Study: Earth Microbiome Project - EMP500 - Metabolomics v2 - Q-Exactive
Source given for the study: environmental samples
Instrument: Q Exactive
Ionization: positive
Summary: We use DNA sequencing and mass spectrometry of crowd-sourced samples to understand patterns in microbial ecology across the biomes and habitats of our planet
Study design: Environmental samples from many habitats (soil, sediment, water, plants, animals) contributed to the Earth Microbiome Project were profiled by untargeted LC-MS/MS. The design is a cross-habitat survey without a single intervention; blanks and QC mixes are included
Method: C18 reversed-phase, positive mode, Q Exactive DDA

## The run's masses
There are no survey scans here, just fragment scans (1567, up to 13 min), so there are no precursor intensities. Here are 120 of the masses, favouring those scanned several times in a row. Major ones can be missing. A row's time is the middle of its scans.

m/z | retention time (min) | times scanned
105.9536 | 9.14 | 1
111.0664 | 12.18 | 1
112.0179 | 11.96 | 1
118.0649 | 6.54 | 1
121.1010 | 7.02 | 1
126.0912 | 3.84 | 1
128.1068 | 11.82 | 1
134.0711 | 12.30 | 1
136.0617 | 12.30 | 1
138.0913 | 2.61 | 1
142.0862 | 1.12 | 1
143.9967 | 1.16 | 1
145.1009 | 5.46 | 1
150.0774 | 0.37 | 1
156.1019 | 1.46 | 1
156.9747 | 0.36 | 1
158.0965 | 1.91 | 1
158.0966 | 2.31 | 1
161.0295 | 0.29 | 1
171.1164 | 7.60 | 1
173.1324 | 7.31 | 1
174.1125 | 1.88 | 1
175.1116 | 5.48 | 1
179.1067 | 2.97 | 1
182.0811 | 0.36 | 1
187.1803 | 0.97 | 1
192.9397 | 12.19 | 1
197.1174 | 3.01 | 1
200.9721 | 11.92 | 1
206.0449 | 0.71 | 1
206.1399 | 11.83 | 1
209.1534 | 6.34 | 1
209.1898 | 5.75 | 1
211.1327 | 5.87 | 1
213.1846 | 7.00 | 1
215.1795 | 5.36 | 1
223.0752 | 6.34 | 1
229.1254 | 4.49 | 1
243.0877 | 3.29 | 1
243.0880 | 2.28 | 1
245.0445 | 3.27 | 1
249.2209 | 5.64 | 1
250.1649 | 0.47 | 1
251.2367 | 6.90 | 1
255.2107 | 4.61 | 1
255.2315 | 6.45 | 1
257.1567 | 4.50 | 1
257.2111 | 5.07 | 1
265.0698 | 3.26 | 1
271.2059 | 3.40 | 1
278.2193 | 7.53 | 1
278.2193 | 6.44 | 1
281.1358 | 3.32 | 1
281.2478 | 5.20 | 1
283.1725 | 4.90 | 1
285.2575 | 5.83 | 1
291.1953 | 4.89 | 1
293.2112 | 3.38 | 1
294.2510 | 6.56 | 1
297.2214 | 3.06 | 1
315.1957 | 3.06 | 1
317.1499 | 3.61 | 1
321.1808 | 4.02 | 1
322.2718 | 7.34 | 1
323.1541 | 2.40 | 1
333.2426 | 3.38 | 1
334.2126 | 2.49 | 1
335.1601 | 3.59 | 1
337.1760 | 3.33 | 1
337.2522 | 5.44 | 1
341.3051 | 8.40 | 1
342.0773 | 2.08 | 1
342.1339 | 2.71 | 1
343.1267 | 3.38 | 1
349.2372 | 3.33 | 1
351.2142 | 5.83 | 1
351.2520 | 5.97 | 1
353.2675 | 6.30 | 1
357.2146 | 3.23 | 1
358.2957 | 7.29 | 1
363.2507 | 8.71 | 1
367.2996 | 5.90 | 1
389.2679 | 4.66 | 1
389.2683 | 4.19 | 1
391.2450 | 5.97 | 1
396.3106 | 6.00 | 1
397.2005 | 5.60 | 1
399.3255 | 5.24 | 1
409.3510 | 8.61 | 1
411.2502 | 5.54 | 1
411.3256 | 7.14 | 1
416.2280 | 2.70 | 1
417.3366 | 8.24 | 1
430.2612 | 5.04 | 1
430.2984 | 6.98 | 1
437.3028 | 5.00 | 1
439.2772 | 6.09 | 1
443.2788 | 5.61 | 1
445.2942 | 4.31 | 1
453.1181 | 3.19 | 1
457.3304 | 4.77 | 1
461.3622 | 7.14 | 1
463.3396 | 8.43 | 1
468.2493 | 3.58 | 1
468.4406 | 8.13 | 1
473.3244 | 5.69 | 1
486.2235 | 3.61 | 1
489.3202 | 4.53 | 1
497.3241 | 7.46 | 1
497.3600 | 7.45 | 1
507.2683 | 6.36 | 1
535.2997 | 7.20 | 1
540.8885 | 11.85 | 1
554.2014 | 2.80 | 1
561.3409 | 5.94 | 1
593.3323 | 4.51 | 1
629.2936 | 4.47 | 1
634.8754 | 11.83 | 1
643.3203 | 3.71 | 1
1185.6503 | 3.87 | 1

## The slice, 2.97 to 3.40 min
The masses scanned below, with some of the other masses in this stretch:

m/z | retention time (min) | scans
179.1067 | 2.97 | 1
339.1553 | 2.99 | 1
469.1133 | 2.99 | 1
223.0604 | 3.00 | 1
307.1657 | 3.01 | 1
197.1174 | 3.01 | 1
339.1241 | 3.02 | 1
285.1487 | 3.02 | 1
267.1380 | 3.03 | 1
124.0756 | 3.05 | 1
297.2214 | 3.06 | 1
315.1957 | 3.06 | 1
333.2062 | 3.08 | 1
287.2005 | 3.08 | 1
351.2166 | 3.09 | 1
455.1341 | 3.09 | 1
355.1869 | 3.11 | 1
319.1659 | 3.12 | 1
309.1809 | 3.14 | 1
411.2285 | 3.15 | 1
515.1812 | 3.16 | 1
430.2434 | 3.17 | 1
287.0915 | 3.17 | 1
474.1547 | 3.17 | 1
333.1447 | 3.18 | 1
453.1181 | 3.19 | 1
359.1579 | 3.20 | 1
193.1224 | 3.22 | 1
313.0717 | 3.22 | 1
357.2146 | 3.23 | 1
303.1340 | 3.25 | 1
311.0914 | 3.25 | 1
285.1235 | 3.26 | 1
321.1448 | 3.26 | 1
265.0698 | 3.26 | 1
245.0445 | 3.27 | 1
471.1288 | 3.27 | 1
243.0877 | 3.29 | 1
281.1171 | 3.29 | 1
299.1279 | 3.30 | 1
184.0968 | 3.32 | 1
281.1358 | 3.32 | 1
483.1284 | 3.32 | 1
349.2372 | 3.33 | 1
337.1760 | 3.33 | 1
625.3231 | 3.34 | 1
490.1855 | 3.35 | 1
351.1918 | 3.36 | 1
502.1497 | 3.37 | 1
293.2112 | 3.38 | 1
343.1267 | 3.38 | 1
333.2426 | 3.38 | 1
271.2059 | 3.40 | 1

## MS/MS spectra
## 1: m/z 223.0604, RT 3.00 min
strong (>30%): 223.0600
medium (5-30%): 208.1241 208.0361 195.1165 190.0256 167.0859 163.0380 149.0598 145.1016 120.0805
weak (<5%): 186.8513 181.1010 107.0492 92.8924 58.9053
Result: Mass differences fit C2H2O3 to 149.0598. Low-mass fragments fit 107.0492 C7H7O+.

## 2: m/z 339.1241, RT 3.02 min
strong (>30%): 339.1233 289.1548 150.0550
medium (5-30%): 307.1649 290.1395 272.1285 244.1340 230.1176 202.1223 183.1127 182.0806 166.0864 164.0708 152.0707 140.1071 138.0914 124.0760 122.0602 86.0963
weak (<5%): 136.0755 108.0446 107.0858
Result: Low-mass fragments fit 140.1071 C8H14NO+, 138.0914 C8H12NO+, 136.0755 C8H10NO+, 124.0760 C7H10NO+, 122.0602 C7H8NO+, 108.0446 C6H6NO+, 107.0858 C8H11+, 86.0963 C5H12N+.

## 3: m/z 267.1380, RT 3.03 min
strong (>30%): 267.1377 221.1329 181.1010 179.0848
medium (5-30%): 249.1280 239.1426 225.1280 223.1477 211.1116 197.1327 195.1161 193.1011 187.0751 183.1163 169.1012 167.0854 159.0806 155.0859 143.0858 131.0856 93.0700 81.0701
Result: Mass differences fit H2O to 249.1280, CO to 239.1426, C2H2O to 225.1280, CH2O2 to 221.1329. Low-mass fragments fit 169.1012 C13H13+, 143.0858 C11H11+, 131.0856 C10H11+, 93.0700 C7H9+, 81.0701 C6H9+.

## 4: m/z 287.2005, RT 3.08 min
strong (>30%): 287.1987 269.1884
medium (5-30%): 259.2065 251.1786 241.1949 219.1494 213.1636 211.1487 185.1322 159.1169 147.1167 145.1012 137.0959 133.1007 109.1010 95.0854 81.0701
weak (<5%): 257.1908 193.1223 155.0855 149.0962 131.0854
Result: Ion formula C19H27O2+; adduct and structure open.
Fragment ions:
287.1987 C19H27O2+ precursor
251.1786 C19H23+ (2 H2O lost)
241.1949 C18H25+ (CH2O2 lost)
213.1636 C16H21+ (C3H6O2 lost)
211.1487 C16H19+ (C3H8O2 lost)
193.1223 C12H17O2+ (C7H10 lost)
185.1322 C14H17+
159.1169 C12H15+
155.0855 C12H11+
149.0962 C10H13O+
147.1167 C11H15+
145.1012 C11H13+
137.0959 C9H13O+
133.1007 C10H13+
131.0854 C10H11+
109.1010 C8H13+
95.0854 C7H11+
81.0701 C6H9+

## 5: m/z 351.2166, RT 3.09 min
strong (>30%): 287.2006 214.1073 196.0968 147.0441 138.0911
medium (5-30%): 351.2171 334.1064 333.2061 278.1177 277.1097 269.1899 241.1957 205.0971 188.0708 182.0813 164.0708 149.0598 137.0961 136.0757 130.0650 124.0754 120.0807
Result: Mass differences fit H2O to 333.2061, CH2O2 + H2O to 287.2006. Low-mass fragments fit 138.0911 C8H12NO+, 137.0961 C9H13O+, 136.0757 C8H10NO+, 130.0650 C9H8N+, 124.0754 C7H10NO+, 120.0807 C8H10N+. Possible markers: 136.0757 (tyrosine immonium).

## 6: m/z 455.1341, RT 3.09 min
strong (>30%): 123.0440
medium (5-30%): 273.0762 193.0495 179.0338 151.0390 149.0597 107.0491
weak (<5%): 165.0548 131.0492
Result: Likely formula C24H22O9 ([M+H]+, ion C24H23O9+).
Fragment ions:
273.0762 C15H13O5+
193.0495 C10H9O4+
179.0338 C9H7O4+
151.0390 C8H7O3+
149.0597 C9H9O2+
123.0440 C7H7O2+
107.0491 C7H7O+

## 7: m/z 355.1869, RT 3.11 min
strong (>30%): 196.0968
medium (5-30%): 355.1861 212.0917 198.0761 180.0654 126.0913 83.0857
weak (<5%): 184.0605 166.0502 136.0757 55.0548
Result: Tentative composition C17H27N2O6+. This ion alone may not settle the call.
Fragment ions:
355.1861 C17H27N2O6+ precursor
212.0917 C10H14NO4+
198.0761 C9H12NO4+
196.0968 C10H14NO3+
180.0654 C9H10NO3+
126.0913 C7H12NO+
83.0857 C6H11+

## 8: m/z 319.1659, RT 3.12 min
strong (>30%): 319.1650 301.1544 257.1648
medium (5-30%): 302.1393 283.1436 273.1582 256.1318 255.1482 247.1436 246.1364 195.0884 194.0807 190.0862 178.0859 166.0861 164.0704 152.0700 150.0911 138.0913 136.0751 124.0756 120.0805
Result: Likely formula C17H22N2O4 ([M+H]+, ion C17H23N2O4+).
Fragment ions:
319.1650 C17H23N2O4+ precursor
302.1393 C17H20NO4+ (NH3 lost)
301.1544 C17H21N2O3+ (H2O lost)
283.1436 C17H19N2O2+ (2 H2O lost)
257.1648 C16H21N2O+ (CH2O3 lost)
255.1482 C16H19N2O+ (CH2O2 + H2O lost)
247.1436 C14H19N2O2+ (C3H4O2 lost)
246.1364 C14H18N2O2+•
194.0807 C10H12NO3+
190.0862 C11H12NO2+
178.0859 C10H12NO2+
166.0861 C9H12NO2+
164.0704 C9H10NO2+
152.0700 C8H10NO2+
150.0911 C9H12NO+
138.0913 C8H12NO+
136.0751 C8H10NO+
124.0756 C7H10NO+
120.0805 C8H10N+

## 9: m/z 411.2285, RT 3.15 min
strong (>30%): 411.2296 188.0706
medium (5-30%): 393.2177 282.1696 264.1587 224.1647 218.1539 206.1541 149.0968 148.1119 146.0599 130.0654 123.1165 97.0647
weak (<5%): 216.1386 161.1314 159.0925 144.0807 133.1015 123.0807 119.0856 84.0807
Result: Likely formula C24H30N2O4 ([M+H]+, ion C24H31N2O4+). A better scan would help confirm this.
Fragment ions:
411.2296 C24H31N2O4+ precursor
393.2177 C24H29N2O3+ (H2O lost)
282.1696 C15H24NO4+
264.1587 C15H22NO3+
224.1647 C13H22NO2+
218.1539 C14H20NO+
216.1386 C14H18NO+
206.1541 C13H20NO+
188.0706 C11H10NO2+
161.1314 C12H17+
159.0925 C10H11N2+
149.0968 C10H13O+
148.1119 C10H14N+
146.0599 C9H8NO+
144.0807 C10H10N+
133.1015 C10H13+
130.0654 C9H8N+
123.1165 C9H15+
123.0807 C8H11O+
119.0856 C9H11+
97.0647 C6H9O+
84.0807 C5H10N+

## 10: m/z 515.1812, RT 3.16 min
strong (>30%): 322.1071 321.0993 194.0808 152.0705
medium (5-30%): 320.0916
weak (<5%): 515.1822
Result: Likely formula C29H27N2O7 ([M]+, ion C29H27N2O7+).
Fragment ions:
515.1822 C29H27N2O7+ precursor
322.1071 C19H16NO4+
321.0993 C19H15NO4+•
320.0916 C19H14NO4+
194.0808 C10H12NO3+
152.0705 C8H10NO2+

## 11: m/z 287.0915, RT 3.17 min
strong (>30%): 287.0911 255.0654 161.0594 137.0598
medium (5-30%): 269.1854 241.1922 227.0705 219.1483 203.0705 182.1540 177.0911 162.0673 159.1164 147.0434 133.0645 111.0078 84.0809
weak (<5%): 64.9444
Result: Best formula C16H14O5 as [M+H]+; not identified further.
Fragment ions:
287.0911 C16H15O5+ precursor
255.0654 C15H11O4+ (CH4O lost)
227.0705 C14H11O3+ (C2H4O2 lost)
203.0705 C12H11O3+ (C4H4O2 lost)
161.0594 C10H9O2+
147.0434 C9H7O2+
137.0598 C8H9O2+
133.0645 C9H9O+
111.0078 C5H3O3+

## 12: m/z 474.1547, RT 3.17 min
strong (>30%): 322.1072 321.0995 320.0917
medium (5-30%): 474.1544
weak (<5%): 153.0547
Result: Tentative formulas, best first: C27H24NO7+, score 0.79. If right, neutral C27H23NO7, [M+H]+. Under C27H24NO7+: fragment formulas: 322.1072 C19H16NO4+, 320.0917 C19H14NO4+.

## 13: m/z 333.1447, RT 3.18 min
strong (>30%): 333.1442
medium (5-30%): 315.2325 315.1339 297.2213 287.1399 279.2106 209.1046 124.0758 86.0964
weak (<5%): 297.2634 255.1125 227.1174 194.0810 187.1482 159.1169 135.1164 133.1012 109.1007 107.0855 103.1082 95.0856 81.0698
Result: Mass differences fit H2O to 315.1339, CH2O2 to 287.1399. Low-mass fragments fit 159.1169 C12H15+, 133.1012 C10H13+, 124.0758 C7H10NO+, 109.1007 C8H13+, 107.0855 C8H11+, 95.0856 C7H11+, 86.0964 C5H12N+, 81.0698 C6H9+. Possible markers: 86.0964 (leucine or isoleucine immonium).

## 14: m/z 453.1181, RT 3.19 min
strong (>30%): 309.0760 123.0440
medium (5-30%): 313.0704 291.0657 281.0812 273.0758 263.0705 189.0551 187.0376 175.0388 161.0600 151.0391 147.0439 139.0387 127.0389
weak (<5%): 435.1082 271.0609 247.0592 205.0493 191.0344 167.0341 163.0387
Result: Likely formula C24H20O9 ([M+H]+, ion C24H21O9+).
Fragment ions:
435.1082 C24H19O8+ (H2O lost)
313.0704 C17H13O6+
309.0760 C18H13O5+
291.0657 C18H11O4+
281.0812 C17H13O4+
273.0758 C15H13O5+
263.0705 C17H11O3+
189.0551 C11H9O3+
175.0388 C10H7O3+
167.0341 C8H7O4+
163.0387 C9H7O3+
161.0600 C10H9O2+
151.0391 C8H7O3+
147.0439 C9H7O2+
139.0387 C7H7O3+
127.0389 C6H7O3+
123.0440 C7H7O2+

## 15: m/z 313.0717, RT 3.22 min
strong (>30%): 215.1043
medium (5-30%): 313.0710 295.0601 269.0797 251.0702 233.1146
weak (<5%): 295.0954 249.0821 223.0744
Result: Likely formula C12H18O6S ([M+Na]+, ion C12H18NaO6S+).
Fragment ions:
313.0710 C12H18NaO6S+ precursor
295.0601 C12H16NaO5S+ (H2O lost)
251.0702 C11H16NaO3S+ (CH2O3 lost)
233.1146 C12H18NaO3+ (SO3 lost)
215.1043 C12H16NaO2+ (H2O4S lost)

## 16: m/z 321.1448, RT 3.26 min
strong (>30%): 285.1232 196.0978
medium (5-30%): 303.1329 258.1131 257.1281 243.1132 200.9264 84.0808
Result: Likely formula C16H20N2O5 ([M+H]+, ion C16H21N2O5+).
Fragment ions:
303.1329 C16H19N2O4+ (H2O lost)
285.1232 C16H17N2O3+ (2 H2O lost)
258.1131 C15H16NO3+ (CH5NO2 lost)
257.1281 C15H17N2O2+ (CH2O2 + H2O lost)
243.1132 C14H15N2O2+ (C2H6O3 lost)
84.0808 C5H10N+

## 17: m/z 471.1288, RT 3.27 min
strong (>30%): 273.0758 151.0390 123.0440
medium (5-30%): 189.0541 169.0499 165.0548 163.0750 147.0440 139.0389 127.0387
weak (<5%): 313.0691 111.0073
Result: Tentative composition C24H23O10+.
Fragment ions:
273.0758 C15H13O5+
189.0541 C11H9O3+
169.0499 C8H9O4+
165.0548 C9H9O3+
163.0750 C10H11O2+
151.0390 C8H7O3+
147.0440 C9H7O2+
139.0389 C7H7O3+
127.0387 C6H7O3+
123.0440 C7H7O2+
111.0073 C5H3O3+

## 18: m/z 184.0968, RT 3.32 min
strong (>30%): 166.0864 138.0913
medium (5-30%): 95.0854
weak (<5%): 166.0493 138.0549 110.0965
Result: Likely formula C9H13NO3 ([M+H]+, ion C9H14NO3+).
Fragment ions:
166.0864 C9H12NO2+ (H2O lost)
138.0913 C8H12NO+ (CH2O2 lost)
138.0549 C7H8NO2+ (C2H6O lost)
95.0854 C7H11+ (C2H3NO3 lost)

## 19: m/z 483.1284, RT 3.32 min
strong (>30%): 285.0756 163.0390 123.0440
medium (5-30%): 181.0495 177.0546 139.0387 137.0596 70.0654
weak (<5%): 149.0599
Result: Likely formula C25H22O10 ([M+H]+, ion C25H23O10+). A better scan would help confirm this.
Fragment ions:
285.0756 C16H13O5+
181.0495 C9H9O4+
177.0546 C10H9O3+
163.0390 C9H7O3+
139.0387 C7H7O3+
137.0596 C8H9O2+
123.0440 C7H7O2+

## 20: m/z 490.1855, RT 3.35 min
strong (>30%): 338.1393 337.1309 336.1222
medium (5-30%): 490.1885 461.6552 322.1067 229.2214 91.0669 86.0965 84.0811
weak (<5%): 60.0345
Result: Level 4: C28H27NO7 | [M+H]+.
Fragment ions:
490.1885 C28H28NO7+ precursor
338.1393 C20H20NO4+
337.1309 C20H19NO4+•
336.1222 C20H18NO4+
322.1067 C19H16NO4+
86.0965 C5H12N+
84.0811 C5H10N+

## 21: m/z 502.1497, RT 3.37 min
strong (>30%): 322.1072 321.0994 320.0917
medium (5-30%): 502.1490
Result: Tentative formulas, best first: C28H24NO8+, score 0.74. Under C28H24NO8+: fragments: 322.1072 C19H16NO4+, 320.0917 C19H14NO4+.

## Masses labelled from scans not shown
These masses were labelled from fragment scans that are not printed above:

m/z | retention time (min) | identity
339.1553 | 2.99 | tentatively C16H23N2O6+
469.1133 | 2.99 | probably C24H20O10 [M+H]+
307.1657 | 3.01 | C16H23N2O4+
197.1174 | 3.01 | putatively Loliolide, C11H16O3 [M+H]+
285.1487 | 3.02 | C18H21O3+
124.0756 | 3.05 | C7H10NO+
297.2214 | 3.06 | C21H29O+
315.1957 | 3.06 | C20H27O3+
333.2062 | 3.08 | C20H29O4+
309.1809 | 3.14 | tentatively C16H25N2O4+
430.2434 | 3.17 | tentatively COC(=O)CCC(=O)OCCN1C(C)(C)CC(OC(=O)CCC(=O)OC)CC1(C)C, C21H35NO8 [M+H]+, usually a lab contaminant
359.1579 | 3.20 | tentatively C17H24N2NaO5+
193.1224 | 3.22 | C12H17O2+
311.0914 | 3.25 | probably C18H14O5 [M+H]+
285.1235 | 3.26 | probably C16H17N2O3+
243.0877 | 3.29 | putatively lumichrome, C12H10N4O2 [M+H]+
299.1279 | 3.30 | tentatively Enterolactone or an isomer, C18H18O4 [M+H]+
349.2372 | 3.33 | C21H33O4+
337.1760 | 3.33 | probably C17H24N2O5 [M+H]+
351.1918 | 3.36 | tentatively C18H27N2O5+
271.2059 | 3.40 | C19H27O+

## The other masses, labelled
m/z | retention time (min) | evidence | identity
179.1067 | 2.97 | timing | probably [M+H-H2O]+ of the molecule that gives 197.1174 (putatively Loliolide)
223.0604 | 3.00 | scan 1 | not assigned
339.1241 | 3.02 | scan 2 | not assigned
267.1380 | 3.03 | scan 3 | not assigned
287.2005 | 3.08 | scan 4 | C19H27O2+
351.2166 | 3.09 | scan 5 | not assigned
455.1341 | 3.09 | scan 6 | probably C24H22O9 [M+H]+
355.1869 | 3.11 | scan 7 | tentatively C17H27N2O6+
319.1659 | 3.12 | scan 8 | probably C17H22N2O4 [M+H]+
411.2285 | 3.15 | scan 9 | probably C24H30N2O4 [M+H]+
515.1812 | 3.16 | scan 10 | probably C29H27N2O7 [M]+
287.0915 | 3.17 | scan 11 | probably C16H14O5 [M+H]+
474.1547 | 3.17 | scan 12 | not assigned
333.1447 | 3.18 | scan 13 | not assigned
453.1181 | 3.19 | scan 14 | probably C24H20O9 [M+H]+
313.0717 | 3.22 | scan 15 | probably C12H18O6S [M+Na]+
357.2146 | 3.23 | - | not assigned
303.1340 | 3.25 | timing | probably [M+H-H2O]+ of the molecule that gives 321.1448 (C16H20N2O5)
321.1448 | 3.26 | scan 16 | probably C16H20N2O5 [M+H]+
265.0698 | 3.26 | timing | probably [M+Na]+ of the molecule that gives 243.0877 (putatively lumichrome)
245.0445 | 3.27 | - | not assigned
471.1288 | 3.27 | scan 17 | tentatively C24H23O10+
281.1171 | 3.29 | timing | probably [M+H-H2O]+ of the molecule that gives 299.1279 (tentatively Enterolactone or an isomer)
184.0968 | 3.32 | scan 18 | probably C9H13NO3 [M+H]+
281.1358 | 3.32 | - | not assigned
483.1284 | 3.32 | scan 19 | probably C25H22O10 [M+H]+
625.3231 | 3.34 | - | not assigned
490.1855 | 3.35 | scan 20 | probably C28H27NO7 [M+H]+
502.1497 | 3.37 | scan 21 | not assigned
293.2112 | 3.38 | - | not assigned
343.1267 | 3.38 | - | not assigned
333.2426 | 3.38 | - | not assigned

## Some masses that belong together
- At 3.01 min, 2 masses probably come from one molecule, putatively Loliolide (C11H16O3): 197.1174 [M+H]+ and 179.1067 [M+H-H2O]+.
- At 3.26 min, 2 masses probably come from one molecule, C16H20N2O5: 321.1448 [M+H]+ and 303.1340 [M+H-H2O]+.
- At 3.29 min, 2 masses probably come from one molecule, putatively lumichrome (C12H10N4O2): 243.0877 [M+H]+ and 265.0698 [M+Na]+.
- At 3.30 min, 2 masses probably come from one molecule, tentatively Enterolactone or an isomer (C18H18O4): 299.1279 [M+H]+ and 281.1171 [M+H-H2O]+.